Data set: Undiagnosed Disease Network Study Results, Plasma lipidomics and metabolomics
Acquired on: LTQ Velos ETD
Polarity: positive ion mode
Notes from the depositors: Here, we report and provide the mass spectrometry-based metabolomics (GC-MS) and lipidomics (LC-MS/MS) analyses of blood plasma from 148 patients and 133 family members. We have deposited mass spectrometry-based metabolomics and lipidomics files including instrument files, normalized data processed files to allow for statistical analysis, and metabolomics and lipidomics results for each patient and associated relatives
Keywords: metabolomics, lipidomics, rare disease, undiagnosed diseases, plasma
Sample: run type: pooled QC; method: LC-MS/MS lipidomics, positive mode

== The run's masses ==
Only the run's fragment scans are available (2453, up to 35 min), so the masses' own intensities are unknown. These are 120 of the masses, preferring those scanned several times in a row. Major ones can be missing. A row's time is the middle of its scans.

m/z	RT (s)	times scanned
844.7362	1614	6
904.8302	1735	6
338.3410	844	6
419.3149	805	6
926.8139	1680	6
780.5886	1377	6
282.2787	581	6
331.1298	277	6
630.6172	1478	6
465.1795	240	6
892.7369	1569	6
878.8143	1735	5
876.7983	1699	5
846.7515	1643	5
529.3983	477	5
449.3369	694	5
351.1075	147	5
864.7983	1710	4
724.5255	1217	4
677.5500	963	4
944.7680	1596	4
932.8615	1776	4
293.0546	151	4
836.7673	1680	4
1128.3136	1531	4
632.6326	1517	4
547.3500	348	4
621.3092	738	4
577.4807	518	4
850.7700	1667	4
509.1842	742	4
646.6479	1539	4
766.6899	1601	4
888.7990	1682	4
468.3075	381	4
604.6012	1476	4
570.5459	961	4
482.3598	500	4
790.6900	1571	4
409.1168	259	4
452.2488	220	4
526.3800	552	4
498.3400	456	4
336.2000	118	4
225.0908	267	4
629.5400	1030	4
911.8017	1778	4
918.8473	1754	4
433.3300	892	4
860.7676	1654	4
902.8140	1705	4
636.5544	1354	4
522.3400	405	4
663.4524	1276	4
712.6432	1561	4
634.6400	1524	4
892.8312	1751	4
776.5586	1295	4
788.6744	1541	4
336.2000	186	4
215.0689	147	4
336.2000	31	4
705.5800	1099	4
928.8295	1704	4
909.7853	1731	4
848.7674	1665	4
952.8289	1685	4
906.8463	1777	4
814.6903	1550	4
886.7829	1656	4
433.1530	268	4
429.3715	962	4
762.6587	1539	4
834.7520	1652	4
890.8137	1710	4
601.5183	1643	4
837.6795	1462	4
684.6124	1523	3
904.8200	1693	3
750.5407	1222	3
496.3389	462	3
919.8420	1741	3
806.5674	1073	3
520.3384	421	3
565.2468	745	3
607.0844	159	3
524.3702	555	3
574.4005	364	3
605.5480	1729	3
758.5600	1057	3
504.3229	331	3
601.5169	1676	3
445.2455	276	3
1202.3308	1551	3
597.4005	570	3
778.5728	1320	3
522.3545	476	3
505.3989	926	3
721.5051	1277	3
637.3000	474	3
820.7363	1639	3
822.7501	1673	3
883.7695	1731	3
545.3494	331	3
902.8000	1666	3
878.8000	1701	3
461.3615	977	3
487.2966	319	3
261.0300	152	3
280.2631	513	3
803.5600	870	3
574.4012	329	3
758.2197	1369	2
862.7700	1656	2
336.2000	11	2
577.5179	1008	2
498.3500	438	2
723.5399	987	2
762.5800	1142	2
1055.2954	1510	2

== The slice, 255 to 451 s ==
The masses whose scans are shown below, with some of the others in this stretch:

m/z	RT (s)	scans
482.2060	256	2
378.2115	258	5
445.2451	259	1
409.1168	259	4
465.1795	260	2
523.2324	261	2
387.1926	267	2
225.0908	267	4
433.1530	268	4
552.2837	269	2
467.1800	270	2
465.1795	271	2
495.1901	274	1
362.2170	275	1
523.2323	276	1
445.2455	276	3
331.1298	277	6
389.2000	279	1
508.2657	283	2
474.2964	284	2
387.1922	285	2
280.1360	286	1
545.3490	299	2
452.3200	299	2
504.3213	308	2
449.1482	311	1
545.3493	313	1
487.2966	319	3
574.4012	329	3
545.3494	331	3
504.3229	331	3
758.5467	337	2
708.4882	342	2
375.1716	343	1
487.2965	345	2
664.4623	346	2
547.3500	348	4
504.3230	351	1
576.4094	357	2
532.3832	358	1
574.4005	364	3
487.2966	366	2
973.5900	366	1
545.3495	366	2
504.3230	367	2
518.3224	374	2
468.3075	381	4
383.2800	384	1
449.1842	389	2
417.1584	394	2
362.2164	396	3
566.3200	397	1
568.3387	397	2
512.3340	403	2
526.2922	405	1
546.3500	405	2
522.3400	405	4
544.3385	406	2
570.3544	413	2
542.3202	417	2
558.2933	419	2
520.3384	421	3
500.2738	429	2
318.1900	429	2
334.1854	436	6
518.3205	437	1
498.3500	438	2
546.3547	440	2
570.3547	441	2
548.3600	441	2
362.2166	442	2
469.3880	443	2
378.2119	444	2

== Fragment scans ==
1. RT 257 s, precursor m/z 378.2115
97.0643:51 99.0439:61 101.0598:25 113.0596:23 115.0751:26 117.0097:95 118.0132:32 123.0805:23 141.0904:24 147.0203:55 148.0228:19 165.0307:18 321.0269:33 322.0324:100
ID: Tentative composition C17H32NO8+. This spectrum alone may not be enough to confirm it.

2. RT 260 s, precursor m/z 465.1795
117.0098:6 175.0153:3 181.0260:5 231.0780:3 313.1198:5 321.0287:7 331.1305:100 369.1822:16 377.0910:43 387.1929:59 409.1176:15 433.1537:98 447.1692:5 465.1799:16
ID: Mass differences fit CH4O to 433.1537, C4H8 to 409.1176. Ranked ion formulas (unconfirmed): C20H35O8P2+ 0.53. The first would be C20H34O8P2 as [M+H]+. Assuming C20H35O8P2+: assigned ions: 447.1692 C20H33O7P2+, 433.1537 C19H31O7P2+, 409.1176 C16H27O8P2+, 377.0910 C15H23O7P2+, 369.1822 C19H30O5P+, 321.0287 C11H15O7P2+, 313.1198 C15H22O5P+, 181.0260 C5H10O5P+.

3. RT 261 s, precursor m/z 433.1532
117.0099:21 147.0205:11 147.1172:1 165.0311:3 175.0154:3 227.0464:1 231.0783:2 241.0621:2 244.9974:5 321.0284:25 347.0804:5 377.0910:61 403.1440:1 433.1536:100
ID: Tentative composition C19H31O7P2+.
Chance of each structure for C19H30O7P2 [M+H]+:
CC(C)(C)c1ccc(OP2(=O)OCC3(COP(=O)(O)C3)CO2)c(C(C)(C)C)c1 (in silico), p=0.16
none of these, p=0.84
Peak formulas, by exact mass:
433.1536 C19H31O7P2+ (precursor)
377.0910 C15H23O7P2+
347.0804 C14H21O6P2+
321.0284 C11H15O7P2+
244.9974 C5H11O7P2+
175.0154 C6H8O4P+
165.0311 C5H10O4P+
147.0205 C5H8O3P+

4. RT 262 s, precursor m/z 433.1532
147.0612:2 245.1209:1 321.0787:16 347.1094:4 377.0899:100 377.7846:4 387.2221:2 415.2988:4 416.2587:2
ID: Mass differences fit C4H8 to 377.0899. Ranked ion formulas (unconfirmed): C20H25N4O5S+ 0.24.

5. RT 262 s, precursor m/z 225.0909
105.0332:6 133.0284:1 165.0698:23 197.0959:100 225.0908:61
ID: [M+H-H2O]+ of C15H14O3; best candidate, uncertain: methyl 2-hydroxy-2,2-diphenylacetate, COC(=O)C(O)(c1ccccc1)c1ccccc1.
Chance of each structure for C15H14O3 [M+H-H2O]+:
methyl 2-hydroxy-2,2-diphenylacetate, COC(=O)C(O)(c1ccccc1)c1ccccc1, p=0.69
none of these, p=0.31
Peak formulas, by exact mass:
225.0908 C15H13O2+ (precursor)
197.0959 C14H13O+
165.0698 C13H9+
105.0332 C7H5O+

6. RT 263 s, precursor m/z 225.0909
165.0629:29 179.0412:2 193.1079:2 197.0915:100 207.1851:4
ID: The ion is C15H13O2+. A better scan would help confirm this. Much of the strong signal is not assigned to this ion.

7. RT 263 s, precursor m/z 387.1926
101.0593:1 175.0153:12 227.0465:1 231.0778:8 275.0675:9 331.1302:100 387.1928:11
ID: Mass differences fit C4H8 to 331.1302. Ranked ion formulas (unconfirmed): C19H32O6P+ 0.36.

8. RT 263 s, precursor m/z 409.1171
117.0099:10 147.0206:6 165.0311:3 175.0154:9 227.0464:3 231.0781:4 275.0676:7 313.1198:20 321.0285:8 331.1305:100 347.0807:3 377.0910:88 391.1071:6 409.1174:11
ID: Reads as metal adduct ion.

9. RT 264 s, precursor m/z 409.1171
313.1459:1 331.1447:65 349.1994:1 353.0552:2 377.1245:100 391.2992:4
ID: Reads as metal adduct ion. A better scan would help confirm this.

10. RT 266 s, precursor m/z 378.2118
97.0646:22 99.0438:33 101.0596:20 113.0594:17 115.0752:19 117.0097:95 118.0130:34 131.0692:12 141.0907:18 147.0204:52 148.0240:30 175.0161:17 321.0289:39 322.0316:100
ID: Tentative composition C17H32NO8+. This spectrum alone may not be enough to confirm it.

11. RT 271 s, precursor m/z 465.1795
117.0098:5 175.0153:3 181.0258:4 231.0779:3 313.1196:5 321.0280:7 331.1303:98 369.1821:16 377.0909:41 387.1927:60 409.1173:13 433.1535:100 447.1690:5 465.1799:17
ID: Mass differences fit CH4O to 433.1535, C4H8 to 409.1173. Ranked ion formulas (unconfirmed): C20H35O8P2+ 0.55. The first would be C20H34O8P2 as [M+H]+. Assuming C20H35O8P2+: fragment formulas: 447.1690 C20H33O7P2+, 433.1535 C19H31O7P2+, 409.1173 C16H27O8P2+, 377.0909 C15H23O7P2+, 369.1821 C19H30O5P+, 321.0280 C11H15O7P2+, 313.1196 C15H22O5P+, 181.0258 C5H10O5P+.

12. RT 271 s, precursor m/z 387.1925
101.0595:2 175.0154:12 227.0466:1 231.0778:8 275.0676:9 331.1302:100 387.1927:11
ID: Mass differences fit C4H8 to 331.1302. Ranked ion formulas (unconfirmed): C19H32O6P+ 0.43.

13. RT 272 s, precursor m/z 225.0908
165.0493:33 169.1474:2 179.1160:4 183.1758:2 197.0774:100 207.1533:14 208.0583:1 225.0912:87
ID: The ion is C15H13O2+. A better scan would help confirm this. Much of the strong signal is not assigned to this ion.

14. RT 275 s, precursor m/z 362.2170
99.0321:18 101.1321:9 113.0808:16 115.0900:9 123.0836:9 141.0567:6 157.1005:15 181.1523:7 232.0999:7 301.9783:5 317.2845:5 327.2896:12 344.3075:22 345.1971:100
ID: The ion is C17H32NO7+. A better scan would help confirm this.

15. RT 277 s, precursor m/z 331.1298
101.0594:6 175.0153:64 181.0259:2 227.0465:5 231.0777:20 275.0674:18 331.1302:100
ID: Tentative composition C15H24O6P+.
Chance of each structure for C15H23O6P [M+H]+:
CCCCOP(=O)(OCC1(CO)COC1)Oc1ccccc1 (in silico), p=0.15
none of these, p=0.85
Peak formulas, by exact mass:
331.1302 C15H24O6P+ (precursor)
275.0674 C11H16O6P+
231.0777 C10H16O4P+
227.0465 C10H12O4P+
175.0153 C6H8O4P+
101.0594 C5H9O2+

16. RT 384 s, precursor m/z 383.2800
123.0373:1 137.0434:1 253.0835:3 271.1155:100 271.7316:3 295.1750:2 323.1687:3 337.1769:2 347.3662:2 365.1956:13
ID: Tentative composition C22H39O5+. A better scan would help confirm this. Much of the strong signal is not assigned to this ion.

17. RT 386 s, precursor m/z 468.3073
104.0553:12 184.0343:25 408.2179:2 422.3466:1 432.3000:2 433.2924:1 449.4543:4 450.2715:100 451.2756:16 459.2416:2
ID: Tentative composition C22H47NO7P+. Class: Glycerophospholipids. A better scan would help confirm this.

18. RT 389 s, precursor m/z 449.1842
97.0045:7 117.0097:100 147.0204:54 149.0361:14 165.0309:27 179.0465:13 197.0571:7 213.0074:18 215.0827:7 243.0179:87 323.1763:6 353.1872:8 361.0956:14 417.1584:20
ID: Tentative composition C20H35O7P2+.
Peak formulas, by exact mass:
417.1584 C19H31O6P2+
361.0956 C15H23O6P2+
353.1872 C19H30O4P+
323.1763 C18H28O3P+
243.0179 C6H13O6P2+
215.0827 C10H16O3P+
213.0074 C5H11O5P2+
179.0465 C6H12O4P+
165.0309 C5H10O4P+
149.0361 C5H10O3P+
147.0204 C5H8O3P+
97.0045 CH6O3P+

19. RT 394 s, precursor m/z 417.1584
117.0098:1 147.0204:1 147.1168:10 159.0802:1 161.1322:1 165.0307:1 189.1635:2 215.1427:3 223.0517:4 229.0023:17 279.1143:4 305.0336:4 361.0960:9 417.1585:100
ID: [M+H]+ of C19H30O6P2; a weak lead is CC(C)(C)c1ccc(OP2OCC3(COP(O)OC3)CO2)c(C(C)(C)C)c1 or something close to it.
Chance of each structure for C19H30O6P2 [M+H]+:
CC(C)(C)c1ccc(OP2OCC3(COP(O)OC3)CO2)c(C(C)(C)C)c1, p=0.35
none of these, p=0.65
Peak formulas, by exact mass:
417.1585 C19H31O6P2+ (precursor)
361.0960 C15H23O6P2+
305.0336 C11H15O6P2+
279.1143 C15H20O3P+
229.0023 C5H11O6P2+
223.0517 C11H12O3P+
215.1427 C15H19O+
189.1635 C14H21+
161.1322 C12H17+
159.0802 C11H11O+
147.1168 C11H15+
147.0204 C5H8O3P+

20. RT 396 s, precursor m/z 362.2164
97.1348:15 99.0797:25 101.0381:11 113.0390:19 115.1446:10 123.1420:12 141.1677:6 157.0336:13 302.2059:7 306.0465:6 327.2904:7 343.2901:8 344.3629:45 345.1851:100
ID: The ion is C17H32NO7+. A better scan would help confirm this.

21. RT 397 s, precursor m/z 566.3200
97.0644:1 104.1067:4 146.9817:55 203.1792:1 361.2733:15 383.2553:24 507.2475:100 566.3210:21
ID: Probably LPC 20:4, C28H50NO7P, as [M+Na]+.
Peak formulas, by exact mass:
566.3210 C28H50NNaO7P+ (precursor)
507.2475 C25H41NaO7P+
361.2733 C23H37O3+
146.9817 C2H5NaO4P+

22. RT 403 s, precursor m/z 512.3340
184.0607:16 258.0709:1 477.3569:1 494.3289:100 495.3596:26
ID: Tentative composition C24H51NO8P+. A better scan would help confirm this.

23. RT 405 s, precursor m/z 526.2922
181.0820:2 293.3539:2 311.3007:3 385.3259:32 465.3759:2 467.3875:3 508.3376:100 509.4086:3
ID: Tentative composition C27H45NO7P+. A better scan would help confirm this.

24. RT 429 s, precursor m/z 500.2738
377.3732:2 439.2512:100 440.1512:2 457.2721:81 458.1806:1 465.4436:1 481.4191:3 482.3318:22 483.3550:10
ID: The ion is C23H44NNaO7P+. A better scan would help confirm this.

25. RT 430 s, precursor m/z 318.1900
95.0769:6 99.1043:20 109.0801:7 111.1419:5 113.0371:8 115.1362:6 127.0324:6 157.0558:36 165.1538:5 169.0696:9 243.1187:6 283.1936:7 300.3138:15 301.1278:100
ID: Tentative composition C15H28NO6+. A better scan would help confirm this. Much of the strong signal is not assigned to this ion.

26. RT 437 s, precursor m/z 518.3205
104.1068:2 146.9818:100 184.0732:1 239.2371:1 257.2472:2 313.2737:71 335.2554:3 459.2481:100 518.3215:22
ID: A weak lead: LPC 16:0, C24H50NO7P, [M+Na]+.
Peak formulas, by exact mass:
518.3215 C24H50NNaO7P+ (precursor)
459.2481 C21H41NaO7P+
313.2737 C19H37O3+
146.9818 C2H5NaO4P+

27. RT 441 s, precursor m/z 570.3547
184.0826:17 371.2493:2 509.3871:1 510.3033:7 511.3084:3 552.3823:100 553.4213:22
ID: The ion is C30H53NO7P+. A better scan would help confirm this. Much of the strong signal is not assigned to this ion.

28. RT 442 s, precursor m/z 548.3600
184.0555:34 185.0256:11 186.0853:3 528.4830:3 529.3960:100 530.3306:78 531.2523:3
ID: The ion is C28H53NO7P+. What was isolated is the M+2 isotope of that ion.

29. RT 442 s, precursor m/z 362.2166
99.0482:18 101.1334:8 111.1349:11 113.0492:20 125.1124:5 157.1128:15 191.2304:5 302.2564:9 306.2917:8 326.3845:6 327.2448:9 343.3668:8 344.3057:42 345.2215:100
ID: The ion is C17H32NO7+. A better scan would help confirm this.

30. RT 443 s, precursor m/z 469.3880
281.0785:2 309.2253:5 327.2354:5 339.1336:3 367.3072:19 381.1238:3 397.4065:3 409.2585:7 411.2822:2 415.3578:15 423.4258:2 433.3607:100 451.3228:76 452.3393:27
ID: Tentative composition C28H53O5+. A better scan would help confirm this.

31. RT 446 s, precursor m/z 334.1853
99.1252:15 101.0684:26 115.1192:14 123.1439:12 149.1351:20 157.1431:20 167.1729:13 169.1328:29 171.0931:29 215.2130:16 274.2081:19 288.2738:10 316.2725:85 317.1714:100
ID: The ion is C15H28NO7+. A better scan would help confirm this.

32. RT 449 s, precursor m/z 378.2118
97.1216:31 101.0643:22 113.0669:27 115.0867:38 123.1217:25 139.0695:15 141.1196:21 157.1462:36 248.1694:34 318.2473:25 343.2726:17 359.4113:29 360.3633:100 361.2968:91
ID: By mass alone: 115.0867 C5H11N2O+.

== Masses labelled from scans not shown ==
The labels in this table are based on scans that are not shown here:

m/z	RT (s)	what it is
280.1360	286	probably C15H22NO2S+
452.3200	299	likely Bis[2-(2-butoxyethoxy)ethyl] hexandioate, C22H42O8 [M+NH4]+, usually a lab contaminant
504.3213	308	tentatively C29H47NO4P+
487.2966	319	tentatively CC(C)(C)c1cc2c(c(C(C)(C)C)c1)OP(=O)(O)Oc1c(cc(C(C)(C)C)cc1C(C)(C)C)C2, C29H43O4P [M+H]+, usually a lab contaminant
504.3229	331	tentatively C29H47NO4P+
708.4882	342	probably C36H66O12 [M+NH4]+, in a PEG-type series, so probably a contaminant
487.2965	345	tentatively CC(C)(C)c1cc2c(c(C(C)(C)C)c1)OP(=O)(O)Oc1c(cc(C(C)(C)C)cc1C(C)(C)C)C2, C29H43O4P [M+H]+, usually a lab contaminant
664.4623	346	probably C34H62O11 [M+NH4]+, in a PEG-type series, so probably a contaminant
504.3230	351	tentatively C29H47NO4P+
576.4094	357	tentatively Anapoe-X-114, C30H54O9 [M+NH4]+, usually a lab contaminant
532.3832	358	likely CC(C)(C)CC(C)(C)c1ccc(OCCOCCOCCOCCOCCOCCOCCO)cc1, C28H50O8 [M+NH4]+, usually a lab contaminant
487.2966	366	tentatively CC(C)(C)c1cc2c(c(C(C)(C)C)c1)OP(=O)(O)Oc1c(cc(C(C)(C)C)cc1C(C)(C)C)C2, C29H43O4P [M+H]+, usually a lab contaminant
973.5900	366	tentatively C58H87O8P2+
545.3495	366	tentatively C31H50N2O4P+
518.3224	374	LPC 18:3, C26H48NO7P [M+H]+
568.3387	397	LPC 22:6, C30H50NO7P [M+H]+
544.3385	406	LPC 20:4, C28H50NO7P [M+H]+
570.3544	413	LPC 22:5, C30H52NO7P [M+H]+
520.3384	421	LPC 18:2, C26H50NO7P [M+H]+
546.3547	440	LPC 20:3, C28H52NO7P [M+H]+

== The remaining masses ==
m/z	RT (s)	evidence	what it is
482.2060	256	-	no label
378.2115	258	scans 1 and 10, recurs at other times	tentatively C17H32NO8+ (perhaps background, or a peak's tail)
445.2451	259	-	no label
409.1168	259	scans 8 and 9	probably a metal adduct ion
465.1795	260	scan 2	no label
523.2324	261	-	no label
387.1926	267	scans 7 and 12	no label
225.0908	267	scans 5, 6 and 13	tentatively methyl 2-hydroxy-2,2-diphenylacetate, C15H14O3 [M+H-H2O]+
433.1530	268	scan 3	tentatively C19H31O7P2+
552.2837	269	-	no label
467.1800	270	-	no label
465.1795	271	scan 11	no label
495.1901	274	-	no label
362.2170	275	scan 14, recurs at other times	probably C17H32NO7+ (perhaps background, or a peak's tail)
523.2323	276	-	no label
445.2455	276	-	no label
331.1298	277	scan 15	tentatively C15H24O6P+
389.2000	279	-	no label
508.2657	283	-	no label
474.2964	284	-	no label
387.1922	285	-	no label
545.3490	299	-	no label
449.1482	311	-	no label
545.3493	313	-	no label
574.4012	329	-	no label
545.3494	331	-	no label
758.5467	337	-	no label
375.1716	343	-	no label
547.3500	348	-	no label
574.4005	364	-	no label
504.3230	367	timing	probably [M+NH4]+ of the molecule that gives 487.2966 (C29H43O4P), usually a lab contaminant
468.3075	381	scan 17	tentatively C22H47NO7P+
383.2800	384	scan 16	tentatively C22H39O5+ (the spectrum may be mixed)
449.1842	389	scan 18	tentatively C20H35O7P2+
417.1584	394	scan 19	tentatively CC(C)(C)c1ccc(OP2OCC3(COP(O)OC3)CO2)c(C(C)(C)C)c1 or an isomer, C19H30O6P2 [M+H]+, usually a lab contaminant
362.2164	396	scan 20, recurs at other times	probably C17H32NO7+ (perhaps background, or a peak's tail)
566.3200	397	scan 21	likely LPC 20:4, C28H50NO7P [M+Na]+
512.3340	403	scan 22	tentatively C24H51NO8P+
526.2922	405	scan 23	tentatively C27H45NO7P+
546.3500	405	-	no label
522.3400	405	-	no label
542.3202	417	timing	probably [M+Na]+ of the molecule that gives 520.3384 (LPC 18:2)
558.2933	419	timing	probably [M+K]+ of the molecule that gives 520.3384 (LPC 18:2)
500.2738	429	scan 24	probably C23H44NNaO7P+
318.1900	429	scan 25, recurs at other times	tentatively C15H28NO6+ (the spectrum may be mixed) (perhaps background, or a peak's tail)
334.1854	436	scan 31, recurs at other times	probably C15H28NO7+ (perhaps background, or a peak's tail)
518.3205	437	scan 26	tentatively LPC 16:0, C24H50NO7P [M+Na]+
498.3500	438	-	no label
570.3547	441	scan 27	probably C30H53NO7P+ (the spectrum may be mixed)
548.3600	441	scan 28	perhaps an isotope peak of C28H53NO7P+
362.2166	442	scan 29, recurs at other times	probably C17H32NO7+ (perhaps background, or a peak's tail)
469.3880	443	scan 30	tentatively C28H53O5+
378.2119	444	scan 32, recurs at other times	no label (perhaps background, or a peak's tail)

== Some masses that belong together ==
- At 366 s, 2 masses probably come from one molecule, tentatively CC(C)(C)c1cc2c(c(C(C)(C)C)c1)OP(=O)(O)Oc1c(cc(C(C)(C)C)cc1C(C)(C)C)C2 (C29H43O4P), usually a lab contaminant: 487.2966 [M+H]+ and 504.3230 [M+NH4]+.
- At 421 s, 3 masses probably come from one molecule, LPC 18:2 (C26H50NO7P): 520.3384 [M+H]+, 542.3202 [M+Na]+ and 558.2933 [M+K]+.